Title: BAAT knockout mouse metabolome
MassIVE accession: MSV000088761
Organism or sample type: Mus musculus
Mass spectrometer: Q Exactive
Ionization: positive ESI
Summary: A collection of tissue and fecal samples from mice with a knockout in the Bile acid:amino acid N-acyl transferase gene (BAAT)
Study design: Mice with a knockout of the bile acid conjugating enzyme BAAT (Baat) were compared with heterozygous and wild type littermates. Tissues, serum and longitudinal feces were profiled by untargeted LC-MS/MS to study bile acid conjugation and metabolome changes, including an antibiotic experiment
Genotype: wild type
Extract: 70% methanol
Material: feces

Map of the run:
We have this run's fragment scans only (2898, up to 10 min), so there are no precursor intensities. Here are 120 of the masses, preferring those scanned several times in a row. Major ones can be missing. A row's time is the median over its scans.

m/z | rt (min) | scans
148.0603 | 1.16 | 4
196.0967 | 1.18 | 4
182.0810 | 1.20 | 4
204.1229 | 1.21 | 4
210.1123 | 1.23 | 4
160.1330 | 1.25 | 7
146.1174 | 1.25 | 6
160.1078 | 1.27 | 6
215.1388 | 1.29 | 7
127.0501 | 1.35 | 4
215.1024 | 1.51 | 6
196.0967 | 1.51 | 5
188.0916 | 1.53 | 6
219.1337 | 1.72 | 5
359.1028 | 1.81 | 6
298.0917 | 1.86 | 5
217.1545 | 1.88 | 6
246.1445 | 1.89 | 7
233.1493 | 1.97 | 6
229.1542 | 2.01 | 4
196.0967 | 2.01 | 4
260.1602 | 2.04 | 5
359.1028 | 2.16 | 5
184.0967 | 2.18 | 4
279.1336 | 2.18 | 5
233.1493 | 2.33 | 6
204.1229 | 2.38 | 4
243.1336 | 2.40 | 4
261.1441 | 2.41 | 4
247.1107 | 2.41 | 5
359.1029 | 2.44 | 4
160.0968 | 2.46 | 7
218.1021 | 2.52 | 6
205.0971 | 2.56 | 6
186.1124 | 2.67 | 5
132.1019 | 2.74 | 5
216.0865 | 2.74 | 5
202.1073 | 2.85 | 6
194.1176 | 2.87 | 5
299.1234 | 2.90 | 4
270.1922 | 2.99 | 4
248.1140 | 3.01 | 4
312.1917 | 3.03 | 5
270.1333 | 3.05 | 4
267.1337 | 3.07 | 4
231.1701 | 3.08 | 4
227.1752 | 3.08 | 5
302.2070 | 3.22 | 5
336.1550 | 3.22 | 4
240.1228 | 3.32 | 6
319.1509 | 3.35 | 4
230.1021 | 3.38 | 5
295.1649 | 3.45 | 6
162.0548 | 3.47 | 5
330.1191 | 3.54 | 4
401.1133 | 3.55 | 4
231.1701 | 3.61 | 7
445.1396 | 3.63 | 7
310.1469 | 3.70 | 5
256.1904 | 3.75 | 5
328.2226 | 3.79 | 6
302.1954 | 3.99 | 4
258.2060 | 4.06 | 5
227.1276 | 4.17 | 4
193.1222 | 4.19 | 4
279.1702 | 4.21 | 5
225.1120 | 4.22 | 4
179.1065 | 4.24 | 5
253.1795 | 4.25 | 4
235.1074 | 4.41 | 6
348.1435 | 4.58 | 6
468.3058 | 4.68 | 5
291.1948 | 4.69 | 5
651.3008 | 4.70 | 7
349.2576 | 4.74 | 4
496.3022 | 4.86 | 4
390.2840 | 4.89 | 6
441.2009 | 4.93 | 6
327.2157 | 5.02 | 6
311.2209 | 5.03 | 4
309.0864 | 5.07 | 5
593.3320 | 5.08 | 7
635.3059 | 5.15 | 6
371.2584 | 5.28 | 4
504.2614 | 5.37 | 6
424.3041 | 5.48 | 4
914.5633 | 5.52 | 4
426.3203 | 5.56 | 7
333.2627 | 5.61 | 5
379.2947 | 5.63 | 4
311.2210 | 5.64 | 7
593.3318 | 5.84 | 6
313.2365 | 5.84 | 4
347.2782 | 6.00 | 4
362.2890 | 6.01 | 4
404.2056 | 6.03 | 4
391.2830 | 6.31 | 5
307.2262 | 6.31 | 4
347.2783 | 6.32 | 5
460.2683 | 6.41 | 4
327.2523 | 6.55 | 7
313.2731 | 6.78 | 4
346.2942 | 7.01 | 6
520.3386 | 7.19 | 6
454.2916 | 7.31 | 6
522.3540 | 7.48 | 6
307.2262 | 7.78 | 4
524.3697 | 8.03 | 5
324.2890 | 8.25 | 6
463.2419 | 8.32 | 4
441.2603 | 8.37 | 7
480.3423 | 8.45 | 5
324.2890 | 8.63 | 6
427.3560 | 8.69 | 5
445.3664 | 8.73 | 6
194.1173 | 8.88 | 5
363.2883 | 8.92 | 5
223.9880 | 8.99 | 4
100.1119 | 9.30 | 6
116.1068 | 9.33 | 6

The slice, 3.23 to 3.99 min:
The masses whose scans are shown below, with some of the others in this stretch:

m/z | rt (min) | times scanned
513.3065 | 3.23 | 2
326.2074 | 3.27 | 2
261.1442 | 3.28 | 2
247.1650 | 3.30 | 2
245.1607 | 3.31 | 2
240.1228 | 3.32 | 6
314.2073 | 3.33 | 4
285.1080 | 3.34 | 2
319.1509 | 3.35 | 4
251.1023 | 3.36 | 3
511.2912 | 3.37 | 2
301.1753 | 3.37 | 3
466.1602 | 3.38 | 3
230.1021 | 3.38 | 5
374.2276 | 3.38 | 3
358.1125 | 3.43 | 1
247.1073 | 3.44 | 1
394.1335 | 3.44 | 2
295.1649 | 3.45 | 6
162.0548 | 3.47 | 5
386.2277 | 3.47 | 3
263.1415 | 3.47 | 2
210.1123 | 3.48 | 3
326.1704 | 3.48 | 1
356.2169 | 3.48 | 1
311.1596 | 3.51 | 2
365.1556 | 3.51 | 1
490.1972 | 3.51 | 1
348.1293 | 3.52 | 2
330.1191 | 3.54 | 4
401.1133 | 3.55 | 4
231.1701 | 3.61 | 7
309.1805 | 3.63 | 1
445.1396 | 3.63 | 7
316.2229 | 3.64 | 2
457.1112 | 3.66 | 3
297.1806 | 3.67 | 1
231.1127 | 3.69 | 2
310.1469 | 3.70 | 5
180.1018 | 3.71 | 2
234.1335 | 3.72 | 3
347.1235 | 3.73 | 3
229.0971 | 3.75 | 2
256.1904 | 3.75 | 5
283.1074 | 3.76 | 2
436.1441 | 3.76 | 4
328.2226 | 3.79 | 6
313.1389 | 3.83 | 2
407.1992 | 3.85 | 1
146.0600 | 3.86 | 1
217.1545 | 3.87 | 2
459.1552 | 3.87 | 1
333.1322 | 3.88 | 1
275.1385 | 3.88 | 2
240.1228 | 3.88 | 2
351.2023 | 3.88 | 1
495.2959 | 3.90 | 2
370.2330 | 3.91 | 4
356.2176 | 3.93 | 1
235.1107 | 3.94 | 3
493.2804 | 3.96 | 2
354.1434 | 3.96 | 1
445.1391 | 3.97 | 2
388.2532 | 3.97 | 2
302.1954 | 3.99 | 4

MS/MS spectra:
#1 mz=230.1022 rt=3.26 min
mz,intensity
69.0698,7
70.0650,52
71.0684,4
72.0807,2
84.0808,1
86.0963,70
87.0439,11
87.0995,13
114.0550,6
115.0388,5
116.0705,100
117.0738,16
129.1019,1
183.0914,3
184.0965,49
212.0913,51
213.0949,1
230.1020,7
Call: C10H16NO5+; most likely C10H15NO5 as [M+H]+. No structure assigned. (p = 0.99).
Assigned peaks:
  69.0698: C5H9+ (C5H7NO5 lost)
  70.0650: C4H8N+ (C6H8O5 lost)
  86.0963: C5H12N+ (C5H4O5 lost)
  87.0439: C4H7O2+ (C6H9NO3 lost)
  114.0550: C5H8NO2+ (C5H8O3 lost)
  115.0388: C5H7O3+ (C5H9NO2 lost)
  116.0705: C5H10NO2+ (C5H6O3 lost)
  184.0965: C9H14NO3+ (CH2O2 lost)
  212.0913: C10H14NO4+ (H2O lost)
  230.1020: precursor
Possible structures for C10H15NO5 [M+H]+ (probability):
  0.16 1-(4-carboxybutanoyl)pyrrolidine-2-carboxylic acid, O=C(O)CCCC(=O)N1CCCC1C(=O)O
  0.16 CC(CC(=O)O)C(=O)N1CCCC1C(=O)O
  0.16 1-[(3R)-3-carboxybutanoyl]pyrrolidine-2-carboxylic acid, CC(CC(=O)N1CCCC1C(=O)O)C(=O)O
  0.52 other

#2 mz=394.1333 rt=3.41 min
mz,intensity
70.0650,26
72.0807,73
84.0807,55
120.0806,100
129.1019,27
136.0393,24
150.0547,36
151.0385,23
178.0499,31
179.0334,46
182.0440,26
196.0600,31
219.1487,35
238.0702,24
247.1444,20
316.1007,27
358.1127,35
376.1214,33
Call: C15H24NO11+; most likely C15H23NO11 as [M+H]+. No structure assigned. (p = 0.98).
Assigned peaks:
  70.0650: C4H8N+
  72.0807: C4H10N+
  84.0807: C5H10N+
  120.0806: C8H10N+
  136.0393: C7H6NO2+
  150.0547: C8H8NO2+
  151.0385: C8H7O3+
  178.0499: C9H8NO3+
  179.0334: C9H7O4+
  182.0440: C8H8NO4+
  196.0600: C9H10NO4+ (C6H14O7 lost)
  358.1127: C15H20NO9+ (2 H2O lost)
Possible structures for C15H23NO11 [M+H]+ (probability):
  0.32 CC(=O)NC1C(O)CC(O)(C(=O)O)OC1C(OC(C)=O)C(O)COC(C)=O
  0.13 CC(=O)NC1C(O)CC(O)(C(=O)O)OC1C(O)C(COC(C)=O)OC(C)=O
  0.07 CC(=O)NC(C(O)CC(=O)C(=O)O)C(O)C(OC(C)=O)C(O)COC(C)=O
  0.48 other

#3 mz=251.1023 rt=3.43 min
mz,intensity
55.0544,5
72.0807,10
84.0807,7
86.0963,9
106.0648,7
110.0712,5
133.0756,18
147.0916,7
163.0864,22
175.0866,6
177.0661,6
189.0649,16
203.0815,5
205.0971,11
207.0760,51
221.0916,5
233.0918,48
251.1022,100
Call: Composition C12H15N2O4+; not identified further. (p = 1.00).
Assigned peaks:
  55.0544: C4H7+ (C8H8N2O4 lost)
  72.0807: C4H10N+ (C8H5NO4 lost)
  84.0807: C5H10N+ (C7H5NO4 lost)
  106.0648: C7H8N+ (C5H7NO4 lost)
  133.0756: C8H9N2+ (C4H6O4 lost)
  147.0916: C9H11N2+ (C3H4O4 lost)
  163.0864: C9H11N2O+ (C3H4O3 lost)
  175.0866: C10H11N2O+ (C2H4O3 lost)
  177.0661: C9H9N2O2+ (C3H6O2 lost)
  189.0649: C10H9N2O2+ (C2H6O2 lost)
  203.0815: C11H11N2O2+ (CH4O2 lost)
  205.0971: C11H13N2O2+ (CH2O2 lost)
  207.0760: C10H11N2O3+ (C2H4O lost)
  221.0916: C11H13N2O3+ (CH2O lost)
  233.0918: C12H13N2O3+ (H2O lost)
  251.1022: precursor

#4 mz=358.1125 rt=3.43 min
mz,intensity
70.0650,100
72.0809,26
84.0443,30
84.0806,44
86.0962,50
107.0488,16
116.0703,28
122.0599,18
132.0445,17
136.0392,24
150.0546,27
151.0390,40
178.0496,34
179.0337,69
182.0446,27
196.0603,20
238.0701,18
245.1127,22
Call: Elutes with scan 2, and together they fit one molecule, C15H23NO11, as [M+H]+ there and [M+H-2H2O]+ here. So this ion is probably C15H20NO9+.
Assigned peaks:
  70.0650: C4H8N+
  72.0809: C4H10N+
  84.0443: C4H6NO+
  84.0806: C5H10N+
  86.0962: C5H12N+
  107.0488: C7H7O+
  116.0703: C5H10NO2+
  122.0599: C7H8NO+
  132.0445: C8H6NO+
  136.0392: C7H6NO2+
  150.0546: C8H8NO2+
  151.0390: C8H7O3+
  178.0496: C9H8NO3+ (C6H12O6 lost)
  179.0337: C9H7O4+ (C6H13NO5 lost)
  182.0446: C8H8NO4+ (C7H12O5 lost)
  196.0603: C9H10NO4+ (C6H10O5 lost)
  238.0701: C11H12NO5+ (C4H8O4 lost)

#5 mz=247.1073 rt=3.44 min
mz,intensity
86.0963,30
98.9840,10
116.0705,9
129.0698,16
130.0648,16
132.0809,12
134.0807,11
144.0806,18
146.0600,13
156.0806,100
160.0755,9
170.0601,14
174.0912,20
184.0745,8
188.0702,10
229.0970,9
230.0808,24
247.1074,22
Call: C13H15N2O3+; most likely C13H14N2O3 as [M+H]+. No structure assigned. (p = 0.92).
Assigned peaks:
  116.0705: C5H10NO2+ (C8H5NO lost)
  129.0698: C10H9+ (C3H6N2O3 lost)
  130.0648: C9H8N+ (C4H7NO3 lost)
  132.0809: C9H10N+ (C4H5NO3 lost)
  144.0806: C10H10N+ (C3H5NO3 lost)
  146.0600: C9H8NO+ (C4H7NO2 lost)
  156.0806: C11H10N+ (C2H5NO3 lost)
  160.0755: C10H10NO+ (C3H5NO2 lost)
  170.0601: C11H8NO+ (C2H7NO2 lost)
  174.0912: C11H12NO+ (C2H3NO2 lost)
  188.0702: C11H10NO2+ (C2H5NO lost)
  229.0970: C13H13N2O2+ (H2O lost)
  230.0808: C13H12NO3+ (NH3 lost)
  247.1074: precursor
Possible structures for C13H14N2O3 [M+H]+ (probability):
  0.43 O=C(O)C1Cc2c([nH]c3ccccc23)C(CO)N1
  0.04 2-amino-5-(1H-indol-3-yl)-4-oxopentanoic acid, NC(CC(=O)Cc1c[nH]c2ccccc12)C(=O)O
  0.53 other

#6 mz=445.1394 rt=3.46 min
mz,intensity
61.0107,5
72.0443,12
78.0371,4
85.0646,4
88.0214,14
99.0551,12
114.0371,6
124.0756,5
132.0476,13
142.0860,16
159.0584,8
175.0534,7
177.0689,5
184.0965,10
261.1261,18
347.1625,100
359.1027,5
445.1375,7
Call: C15H30N2O9PS+; most likely C15H29N2O9PS as [M+H]+. No structure assigned. (p = 0.96). Likely class: Carboxylic acids and derivatives.
Assigned peaks:
  61.0107: C2H5S+
  72.0443: C3H6NO+
  78.0371: C2H8NS+
  85.0646: C5H9O+
  88.0214: C3H6NS+
  99.0551: C4H7N2O+
  114.0371: C5H8NS+
  124.0756: C7H10NO+
  132.0476: C5H10NOS+
  142.0860: C7H12NO2+
  159.0584: C6H11N2OS+
  184.0965: C9H14NO3+
  261.1261: C11H21N2O3S+ (C4H9O6P lost)
  347.1625: C15H27N2O5S+ (H3PO4 lost)
  359.1027: C11H24N2O7PS+ (C4H6O2 lost)
  445.1375: precursor

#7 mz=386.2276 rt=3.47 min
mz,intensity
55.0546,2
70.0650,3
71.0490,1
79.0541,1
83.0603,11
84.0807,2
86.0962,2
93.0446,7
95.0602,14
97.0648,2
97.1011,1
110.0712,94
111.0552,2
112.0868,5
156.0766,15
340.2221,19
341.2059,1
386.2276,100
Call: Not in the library, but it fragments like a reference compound (CCCCCC(C)NC(Cc1cnc[nH]1)C(=O)O) offset by +132.0423 = +C5H8O4. Ion C18H32N3O6+, neutral C18H31N3O6. The formula is firmer than the structure.
Assigned peaks:
  83.0603: C4H7N2+
  93.0446: C5H5N2+
  95.0602: C5H7N2+
  110.0712: C5H8N3+
  112.0868: C5H10N3+
  156.0766: C6H10N3O2+
  340.2221: C17H30N3O4+ (CH2O2 lost)
  386.2276: precursor

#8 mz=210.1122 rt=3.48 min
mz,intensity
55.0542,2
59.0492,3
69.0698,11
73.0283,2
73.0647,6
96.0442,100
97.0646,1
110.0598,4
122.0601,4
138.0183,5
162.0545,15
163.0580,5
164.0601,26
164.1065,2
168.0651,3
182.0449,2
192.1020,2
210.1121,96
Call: Tentative composition C11H16NO3+. (p = 0.76).
Assigned peaks:
  69.0698: C5H9+ (C6H7NO3 lost)
  73.0647: C4H9O+ (C7H7NO2 lost)
  96.0442: C5H6NO+ (C6H10O2 lost)
  110.0598: C6H8NO+ (C5H8O2 lost)
  138.0183: C6H4NO3+ (C5H12 lost)
  162.0545: C9H8NO2+
  210.1121: precursor
Possible structures for C11H15NO3 [M+H]+ (probability):
  0.14 2-(3-hydroxypyridin-1-ium-1-yl)-4-methylpentanoate, CC(C)CC(C(=O)[O-])[n+]1cccc(O)c1
  0.86 other

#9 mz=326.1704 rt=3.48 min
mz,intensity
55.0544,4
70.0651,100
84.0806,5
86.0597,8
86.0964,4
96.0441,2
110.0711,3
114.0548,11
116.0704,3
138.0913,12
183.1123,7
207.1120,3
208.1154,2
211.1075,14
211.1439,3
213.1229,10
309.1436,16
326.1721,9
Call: C15H24N3O5+; most likely C15H23N3O5 as [M+H]+. No structure assigned. (p = 0.98).
Assigned peaks:
  55.0544: C4H7+
  70.0651: C4H8N+
  84.0806: C5H10N+
  86.0597: C4H8NO+
  114.0548: C5H8NO2+
  138.0913: C8H12NO+ (C7H12N2O4 lost)
  183.1123: C9H15N2O2+ (C6H9NO3 lost)
  211.1075: C10H15N2O3+ (C5H9NO2 lost)
  213.1229: C10H17N2O3+ (C5H7NO2 lost)
  309.1436: C15H21N2O5+ (NH3 lost)
  326.1721: precursor

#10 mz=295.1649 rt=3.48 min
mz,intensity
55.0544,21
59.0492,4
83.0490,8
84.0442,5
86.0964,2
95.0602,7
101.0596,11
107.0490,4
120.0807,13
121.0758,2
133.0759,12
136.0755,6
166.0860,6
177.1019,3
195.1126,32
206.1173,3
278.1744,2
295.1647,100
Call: Tentative composition C15H23N2O4+. (p = 0.50).
Assigned peaks:
  55.0544: C4H7+
  59.0492: C3H7O+
  83.0490: C5H7O+
  84.0442: C4H6NO+
  86.0964: C5H12N+
  95.0602: C5H7N2+
  101.0596: C5H9O2+ (C10H14N2O2 lost)
  107.0490: C7H7O+ (C8H16N2O3 lost)
  120.0807: C8H10N+ (C7H13NO4 lost)
  121.0758: C7H9N2+ (C8H14O4 lost)
  133.0759: C8H9N2+ (C7H14O4 lost)
  136.0755: C8H10NO+ (C7H13NO3 lost)
  166.0860: C9H12NO2+ (C6H11NO2 lost)
  177.1019: C10H13N2O+ (C5H10O3 lost)
  195.1126: C10H15N2O2+ (C5H8O2 lost)
  206.1173: C12H16NO2+ (C3H7NO2 lost)
  295.1647: precursor

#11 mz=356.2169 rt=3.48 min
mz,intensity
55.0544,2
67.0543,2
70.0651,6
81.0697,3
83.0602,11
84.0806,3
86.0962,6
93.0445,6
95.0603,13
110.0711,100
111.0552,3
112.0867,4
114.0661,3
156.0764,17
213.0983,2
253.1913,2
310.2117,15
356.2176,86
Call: C17H30N3O5+; most likely C17H29N3O5 as [M+H]+. No structure assigned. (p = 0.87).
Assigned peaks:
  70.0651: C4H8N+
  83.0602: C4H7N2+
  86.0962: C5H12N+
  93.0445: C5H5N2+
  95.0603: C5H7N2+
  110.0711: C5H8N3+
  156.0764: C6H10N3O2+
  310.2117: C16H28N3O3+ (CH2O2 lost)
  356.2176: precursor

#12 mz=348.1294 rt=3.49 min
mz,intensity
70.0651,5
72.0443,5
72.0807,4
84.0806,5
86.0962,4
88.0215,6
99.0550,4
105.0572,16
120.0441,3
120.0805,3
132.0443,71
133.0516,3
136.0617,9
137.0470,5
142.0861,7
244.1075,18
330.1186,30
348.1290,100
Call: Composition C15H18N5O5+; not identified further. Another ion of the same compound would help confirm this. (p = 0.91).
Assigned peaks:
  70.0651: C4H8N+
  72.0443: C3H6NO+
  72.0807: C4H10N+
  84.0806: C5H10N+
  86.0962: C5H12N+
  99.0550: C4H7N2O+
  105.0572: C7H7N+•
  120.0441: C7H6NO+
  120.0805: C8H10N+
  132.0443: C8H6NO+
  136.0617: C5H6N5+
  142.0861: C7H12NO2+
  244.1075: C13H14N3O2+ (C2H4N2O3 lost)
  330.1186: C15H16N5O4+ (H2O lost)
  348.1290: precursor

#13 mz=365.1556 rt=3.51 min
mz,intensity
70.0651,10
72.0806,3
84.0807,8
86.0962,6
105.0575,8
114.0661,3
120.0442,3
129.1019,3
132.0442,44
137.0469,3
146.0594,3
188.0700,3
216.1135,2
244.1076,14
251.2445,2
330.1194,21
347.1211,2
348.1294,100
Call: Composition C15H21N6O5+; not identified further. (p = 0.94).
Assigned peaks:
  70.0651: C4H8N+
  84.0807: C5H10N+
  86.0962: C5H12N+
  132.0442: C8H6NO+
  244.1076: C13H14N3O2+ (C2H7N3O3 lost)
  330.1194: C15H16N5O4+ (H2O + NH3 lost)
  348.1294: C15H18N5O5+ (NH3 lost)

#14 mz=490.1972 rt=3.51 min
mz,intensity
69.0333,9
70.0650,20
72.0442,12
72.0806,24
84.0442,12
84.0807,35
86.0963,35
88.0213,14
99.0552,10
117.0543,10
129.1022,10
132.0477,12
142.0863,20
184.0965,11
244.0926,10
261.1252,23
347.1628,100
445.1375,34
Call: Fragments with one fitting formula: 142.0863 C7H12NO2+, 129.1022 C6H13N2O+, 117.0543 C5H9O3+, 99.0552 C4H7N2O+, 86.0963 C5H12N+, 84.0807 C5H10N+, 84.0442 C4H6NO+, 72.0806 C4H10N+, 72.0442 C3H6NO+, 70.0650 C4H8N+, 69.0333 C4H5O+.

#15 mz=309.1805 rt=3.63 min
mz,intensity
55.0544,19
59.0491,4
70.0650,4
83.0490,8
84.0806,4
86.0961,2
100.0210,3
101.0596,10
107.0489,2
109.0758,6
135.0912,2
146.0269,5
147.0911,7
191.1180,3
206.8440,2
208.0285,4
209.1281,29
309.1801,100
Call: Tentative composition C16H25N2O4+. (p = 0.58).
Assigned peaks:
  55.0544: C4H7+
  59.0491: C3H7O+
  70.0650: C4H8N+
  83.0490: C5H7O+
  84.0806: C5H10N+
  86.0961: C5H12N+
  101.0596: C5H9O2+
  107.0489: C7H7O+
  109.0758: C6H9N2+
  135.0912: C8H11N2+ (C8H14O4 lost)
  147.0911: C9H11N2+ (C7H14O4 lost)
  191.1180: C11H15N2O+ (C5H10O3 lost)
  209.1281: C11H17N2O2+ (C5H8O2 lost)
  309.1801: precursor

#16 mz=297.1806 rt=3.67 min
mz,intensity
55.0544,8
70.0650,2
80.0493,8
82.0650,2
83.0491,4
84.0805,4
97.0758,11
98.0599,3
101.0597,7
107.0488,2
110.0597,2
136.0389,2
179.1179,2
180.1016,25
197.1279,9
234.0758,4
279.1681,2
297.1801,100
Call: Tentative composition C15H25N2O4+. Another ion of the same compound would help confirm this. (p = 0.88).
Assigned peaks:
  55.0544: C4H7+
  70.0650: C4H8N+
  80.0493: C5H6N+
  82.0650: C5H8N+
  83.0491: C5H7O+
  84.0805: C5H10N+
  97.0758: C5H9N2+
  98.0599: C5H8NO+ (C10H17NO3 lost)
  101.0597: C5H9O2+ (C10H16N2O2 lost)
  107.0488: C7H7O+ (C8H18N2O3 lost)
  110.0597: C6H8NO+ (C9H17NO3 lost)
  136.0389: C7H6NO2+ (C8H19NO2 lost)
  179.1179: C10H15N2O+ (C5H10O3 lost)
  180.1016: C10H14NO2+ (C5H11NO2 lost)
  197.1279: C10H17N2O2+ (C5H8O2 lost)
  297.1801: precursor

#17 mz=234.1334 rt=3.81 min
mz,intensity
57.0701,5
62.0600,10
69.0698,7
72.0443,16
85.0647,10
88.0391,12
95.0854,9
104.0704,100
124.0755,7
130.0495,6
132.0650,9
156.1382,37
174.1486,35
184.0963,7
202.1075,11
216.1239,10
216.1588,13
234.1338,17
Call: [M+H]+ of C10H19NO5; best candidate, uncertain: Methyl pantothenate, COC(=O)CCNC(=O)C(O)C(C)(C)CO. (p = 0.60). Likely class: Carboxylic acids and derivatives.
Assigned peaks:
  57.0701: C4H9+ (C6H11NO5 lost)
  62.0600: C2H8NO+ (C8H12O4 lost)
  69.0698: C5H9+ (C5H11NO5 lost)
  72.0443: C3H6NO+ (C7H14O4 lost)
  85.0647: C5H9O+ (C5H11NO4 lost)
  88.0391: C3H6NO2+ (C7H14O3 lost)
  95.0854: C7H11+ (C3H9NO5 lost)
  104.0704: C4H10NO2+ (C6H10O3 lost)
  124.0755: C7H10NO+
  130.0495: C5H8NO3+ (C5H12O2 lost)
  132.0650: C5H10NO3+ (C5H10O2 lost)
  156.1382: C9H18NO+ (CH2O4 lost)
  184.0963: C9H14NO3+
  202.1075: C9H16NO4+ (CH4O lost)
  234.1338: precursor
Possible structures for C10H19NO5 [M+H]+ (probability):
  0.60 Methyl pantothenate, COC(=O)CCNC(=O)C(O)C(C)(C)CO
  0.40 other

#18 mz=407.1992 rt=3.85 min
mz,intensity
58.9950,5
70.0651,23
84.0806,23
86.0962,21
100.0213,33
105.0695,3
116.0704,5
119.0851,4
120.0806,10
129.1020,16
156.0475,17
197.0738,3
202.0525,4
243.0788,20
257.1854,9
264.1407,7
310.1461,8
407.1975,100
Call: Tentative formulas, best first: C21H31N2O4S+, score 0.65. If right, neutral C21H30N2O4S, [M+H]+. If C21H31N2O4S+: assigned ions: 310.1461 C16H24NO3S+, 264.1407 C15H22NOS+, 257.1854 C13H25N2O3+, 243.0788 C10H15N2O3S+, 202.0525 C8H12NO3S+, 197.0738 C9H13N2OS+, 156.0475 C7H10NOS+, 129.1020 C6H13N2O+, 120.0806 C8H10N+, 119.0851 C9H11+, 116.0704 C5H10NO2+, 105.0695 C8H9+, 100.0213 C4H6NS+, 86.0962 C5H12N+, 84.0806 C5H10N+, 70.0651 C4H8N+, 58.9950 C2H3S+.

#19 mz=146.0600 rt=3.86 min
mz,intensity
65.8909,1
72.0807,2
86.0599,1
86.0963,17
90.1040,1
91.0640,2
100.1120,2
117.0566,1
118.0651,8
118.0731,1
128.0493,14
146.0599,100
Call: Composition C9H8NO+; not identified further. (p = 1.00). Likely class: Indoles and derivatives.
Assigned peaks:
  118.0651: C8H8N+ (CO lost)
  128.0493: C9H6N+ (H2O lost)
  146.0599: precursor

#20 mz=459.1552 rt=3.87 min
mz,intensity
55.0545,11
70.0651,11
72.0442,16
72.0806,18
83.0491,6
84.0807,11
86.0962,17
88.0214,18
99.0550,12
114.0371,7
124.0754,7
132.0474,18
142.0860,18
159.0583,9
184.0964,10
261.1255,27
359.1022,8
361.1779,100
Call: Tentative composition C16H32N2O9PS+. (p = 0.69).
Assigned peaks:
  55.0545: C4H7+
  70.0651: C4H8N+
  72.0442: C3H6NO+
  72.0806: C4H10N+
  83.0491: C5H7O+
  84.0807: C5H10N+
  86.0962: C5H12N+
  88.0214: C3H6NS+
  99.0550: C4H7N2O+
  114.0371: C5H8NS+
  124.0754: C7H10NO+
  132.0474: C5H10NOS+
  142.0860: C7H12NO2+
  159.0583: C6H11N2OS+
  184.0964: C9H14NO3+
  359.1022: C11H24N2O7PS+ (C5H8O2 lost)
  361.1779: C16H29N2O5S+ (H3PO4 lost)

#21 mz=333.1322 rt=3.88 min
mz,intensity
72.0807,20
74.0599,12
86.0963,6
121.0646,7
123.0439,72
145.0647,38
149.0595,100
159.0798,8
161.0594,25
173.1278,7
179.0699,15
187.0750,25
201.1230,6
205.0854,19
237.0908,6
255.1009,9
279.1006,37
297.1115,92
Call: Tentative composition C18H21O6+. This scan alone may not settle the call. (p = 0.83).
Assigned peaks:
  121.0646: C8H9O+
  123.0439: C7H7O2+
  145.0647: C10H9O+ (C8H12O5 lost)
  149.0595: C9H9O2+ (C9H12O4 lost)
  159.0798: C11H11O+ (C7H10O5 lost)
  161.0594: C10H9O2+ (C8H12O4 lost)
  179.0699: C10H11O3+ (C8H10O3 lost)
  187.0750: C12H11O2+ (C6H10O4 lost)
  205.0854: C12H13O3+ (C6H8O3 lost)
  237.0908: C16H13O2+
  255.1009: C16H15O3+ (C2H6O3 lost)
  279.1006: C18H15O3+ (3 H2O lost)
  297.1115: C18H17O4+ (2 H2O lost)

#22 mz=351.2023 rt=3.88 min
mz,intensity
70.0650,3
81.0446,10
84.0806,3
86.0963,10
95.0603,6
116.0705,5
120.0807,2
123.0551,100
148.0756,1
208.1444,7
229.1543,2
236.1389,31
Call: C17H27N4O4+; most likely C17H26N4O4 as [M+H]+. No structure assigned. (p = 0.79).
Assigned peaks:
  81.0446: C4H5N2+
  86.0963: C5H12N+
  95.0603: C5H7N2+
  116.0705: C5H10NO2+
  123.0551: C6H7N2O+
  208.1444: C11H18N3O+ (C6H9NO3 lost)
  236.1389: C12H18N3O2+ (C5H9NO2 lost)

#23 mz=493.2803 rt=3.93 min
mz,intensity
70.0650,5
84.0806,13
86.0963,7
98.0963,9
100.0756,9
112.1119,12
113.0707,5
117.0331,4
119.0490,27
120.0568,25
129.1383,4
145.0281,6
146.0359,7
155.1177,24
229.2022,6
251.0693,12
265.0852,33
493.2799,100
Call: C28H37N4O4+; most likely C28H36N4O4 as [M+H]+. No structure assigned. (p = 0.77).
Assigned peaks:
  70.0650: C4H8N+
  84.0806: C5H10N+
  86.0963: C5H12N+
  98.0963: C6H12N+
  100.0756: C5H10NO+
  112.1119: C7H14N+
  113.0707: C5H9N2O+
  117.0331: C8H5O+
  119.0490: C8H7O+
  120.0568: C8H8O+•
  129.1383: C7H17N2+
  145.0281: C9H5O2+
  146.0359: C9H6O2+•
  155.1177: C8H15N2O+
  229.2022: C11H25N4O+
  251.0693: C16H11O3+
  265.0852: C17H13O3+
  493.2799: precursor
Possible structures for C28H36N4O4 [M+H]+ (probability):
  0.24 O=C1C2c3cc(ccc3OC2c2ccc(O)cc2)C2CC(O)=NCCCN1CCCCNCCCN2
  0.20 O=C1CC2NCCCNCCCCN(CCCN1)C(=O)C=Cc1ccc(O)c(c1)Oc1ccc2cc1
  0.06 O=C1CC2NCCCNCCCCN(CCCN1)C(=O)C1c3c(cccc32)OC1c1ccc(O)cc1
  0.03 O=C1CC2NCCCCNCCCN(CCCN1)C(=O)C1c3cc2ccc3OC1c1ccc(O)cc1
  0.47 other

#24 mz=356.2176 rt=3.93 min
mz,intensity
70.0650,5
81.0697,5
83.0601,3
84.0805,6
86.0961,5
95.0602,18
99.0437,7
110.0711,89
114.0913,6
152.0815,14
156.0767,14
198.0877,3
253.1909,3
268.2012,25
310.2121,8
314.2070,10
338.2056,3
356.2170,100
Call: [M+H]+ of C17H29N3O5, probably N(alpha)-acetyl-N(tele)-(1,4-dihydroxynonan-3-yl)-histidine, CCCCCC(O)C(CCO)n1cnc(CC(NC(C)=O)C(=O)O)c1. (p = 0.77).
Assigned peaks:
  70.0650: C4H8N+
  81.0697: C6H9+
  84.0805: C5H10N+
  86.0961: C5H12N+
  95.0602: C5H7N2+
  99.0437: C5H7O2+
  110.0711: C5H8N3+ histidine immonium
  114.0913: C6H12NO+
  152.0815: C7H10N3O+
  156.0767: C6H10N3O2+
  268.2012: C14H26N3O2+ (C3H4O3 lost)
  310.2121: C16H28N3O3+ (CH2O2 lost)
  314.2070: C15H28N3O4+ (C2H2O lost)
  356.2170: precursor
Possible structures for C17H29N3O5 [M+H]+ (probability):
  0.77 N(alpha)-acetyl-N(tele)-(1,4-dihydroxynonan-3-yl)-histidine, CCCCCC(O)C(CCO)n1cnc(CC(NC(C)=O)C(=O)O)c1
  0.23 other

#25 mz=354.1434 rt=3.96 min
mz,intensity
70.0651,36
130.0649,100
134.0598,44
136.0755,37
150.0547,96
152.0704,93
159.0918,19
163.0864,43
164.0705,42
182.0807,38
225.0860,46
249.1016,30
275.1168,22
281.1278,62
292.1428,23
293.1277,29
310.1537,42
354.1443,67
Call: C19H20N3O4+; most likely C19H19N3O4 as [M+H]+. No structure assigned. (p = 0.88).
Assigned peaks:
  70.0651: C4H8N+
  130.0649: C9H8N+
  134.0598: C8H8NO+
  136.0755: C8H10NO+
  150.0547: C8H8NO2+
  152.0704: C8H10NO2+
  159.0918: C10H11N2+ (C9H9NO4 lost)
  163.0864: C9H11N2O+ (C10H9NO3 lost)
  164.0705: C9H10NO2+ (C10H10N2O2 lost)
  182.0807: C9H12NO3+ (C10H8N2O lost)
  225.0860: C10H13N2O4+ (C9H7N lost)
  249.1016: C16H13N2O+ (C3H7NO3 lost)
  275.1168: C18H15N2O+ (CH5NO3 lost)
  281.1278: C17H17N2O2+ (C2H3NO2 lost)
  293.1277: C18H17N2O2+ (CH3NO2 lost)
  310.1537: C18H20N3O2+ (CO2 lost)
  354.1443: precursor
Possible structures for C19H19N3O4 [M+H]+ (probability):
  0.46 Cc1ncc(CO)c(C2NC(C(=O)O)Cc3c2[nH]c2ccccc32)c1O
  0.09 Cc1ncc(CO)c(C=NC(Cc2c[nH]c3ccccc23)C(=O)O)c1O
  0.03 O=C(O)C1=CC(=CC=NC(Cc2c[nH]c3ccccc23)C(=O)O)CCN1
  0.42 other

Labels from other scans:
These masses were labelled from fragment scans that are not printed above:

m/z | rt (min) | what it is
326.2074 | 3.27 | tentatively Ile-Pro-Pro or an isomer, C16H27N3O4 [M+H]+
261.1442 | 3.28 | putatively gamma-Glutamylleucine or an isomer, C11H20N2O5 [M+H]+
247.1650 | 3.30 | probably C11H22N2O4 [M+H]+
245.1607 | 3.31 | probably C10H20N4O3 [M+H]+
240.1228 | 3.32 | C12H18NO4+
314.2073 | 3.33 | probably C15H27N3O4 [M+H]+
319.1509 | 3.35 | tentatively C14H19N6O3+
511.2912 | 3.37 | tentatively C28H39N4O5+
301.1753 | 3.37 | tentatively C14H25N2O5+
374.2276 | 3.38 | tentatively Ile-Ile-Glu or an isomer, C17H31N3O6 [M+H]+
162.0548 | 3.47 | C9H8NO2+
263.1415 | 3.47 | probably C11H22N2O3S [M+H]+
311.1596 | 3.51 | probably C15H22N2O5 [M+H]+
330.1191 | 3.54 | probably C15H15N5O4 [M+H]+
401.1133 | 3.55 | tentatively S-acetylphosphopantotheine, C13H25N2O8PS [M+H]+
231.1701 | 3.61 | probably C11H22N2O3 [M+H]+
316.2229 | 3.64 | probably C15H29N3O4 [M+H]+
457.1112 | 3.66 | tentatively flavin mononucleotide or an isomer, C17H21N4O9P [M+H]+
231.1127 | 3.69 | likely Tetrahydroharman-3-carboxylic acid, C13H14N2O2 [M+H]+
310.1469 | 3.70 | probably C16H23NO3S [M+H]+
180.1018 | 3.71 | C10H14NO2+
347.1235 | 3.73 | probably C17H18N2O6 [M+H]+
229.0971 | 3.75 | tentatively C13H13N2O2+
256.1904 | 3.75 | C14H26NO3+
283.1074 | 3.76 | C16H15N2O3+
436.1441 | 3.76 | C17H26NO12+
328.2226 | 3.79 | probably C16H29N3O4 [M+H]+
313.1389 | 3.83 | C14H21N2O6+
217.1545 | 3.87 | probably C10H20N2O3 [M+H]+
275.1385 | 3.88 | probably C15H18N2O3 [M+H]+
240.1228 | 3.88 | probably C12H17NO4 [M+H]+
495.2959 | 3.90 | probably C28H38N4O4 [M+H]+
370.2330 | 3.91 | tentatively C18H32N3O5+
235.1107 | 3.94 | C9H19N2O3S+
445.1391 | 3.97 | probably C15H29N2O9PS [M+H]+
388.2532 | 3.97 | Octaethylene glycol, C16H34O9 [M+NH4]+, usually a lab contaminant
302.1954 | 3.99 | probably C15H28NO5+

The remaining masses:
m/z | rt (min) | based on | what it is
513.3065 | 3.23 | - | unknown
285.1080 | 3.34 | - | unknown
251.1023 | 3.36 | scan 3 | C12H15N2O4+
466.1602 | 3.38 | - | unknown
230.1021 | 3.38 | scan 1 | probably C10H15NO5 [M+H]+
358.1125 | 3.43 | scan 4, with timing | probably [M+H-2H2O]+ of the molecule that gives 394.1335 (C15H23NO11)
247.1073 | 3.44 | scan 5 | probably C13H14N2O3 [M+H]+
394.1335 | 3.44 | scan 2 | probably C15H23NO11 [M+H]+
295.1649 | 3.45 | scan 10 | tentatively C15H23N2O4+
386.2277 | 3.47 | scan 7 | C18H32N3O6+
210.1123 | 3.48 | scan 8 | tentatively C11H16NO3+
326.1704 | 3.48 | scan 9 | probably C15H23N3O5 [M+H]+
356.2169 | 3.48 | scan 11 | probably C17H29N3O5 [M+H]+
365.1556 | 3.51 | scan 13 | C15H21N6O5+
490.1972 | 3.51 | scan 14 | unknown
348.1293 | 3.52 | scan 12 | probably C15H18N5O5+
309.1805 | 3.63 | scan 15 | tentatively C16H25N2O4+
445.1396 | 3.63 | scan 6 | probably C15H29N2O9PS [M+H]+
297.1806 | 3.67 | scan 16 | tentatively C15H25N2O4+
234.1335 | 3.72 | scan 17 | tentatively Methyl pantothenate, C10H19NO5 [M+H]+
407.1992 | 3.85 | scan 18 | unknown
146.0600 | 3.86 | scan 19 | C9H8NO+
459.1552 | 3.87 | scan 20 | tentatively C16H32N2O9PS+
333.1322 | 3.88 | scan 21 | tentatively C18H21O6+
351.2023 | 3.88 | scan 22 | probably C17H26N4O4 [M+H]+
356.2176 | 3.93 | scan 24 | likely N(alpha)-acetyl-N(tele)-(1,4-dihydroxynonan-3-yl)-histidine, C17H29N3O5 [M+H]+
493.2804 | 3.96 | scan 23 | probably C28H36N4O4 [M+H]+
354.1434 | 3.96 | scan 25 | probably C19H19N3O4 [M+H]+

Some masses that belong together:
- At 3.44 min, 2 masses probably come from one molecule, C15H23NO11: 394.1335 [M+H]+ and 358.1125 [M+H-2H2O]+.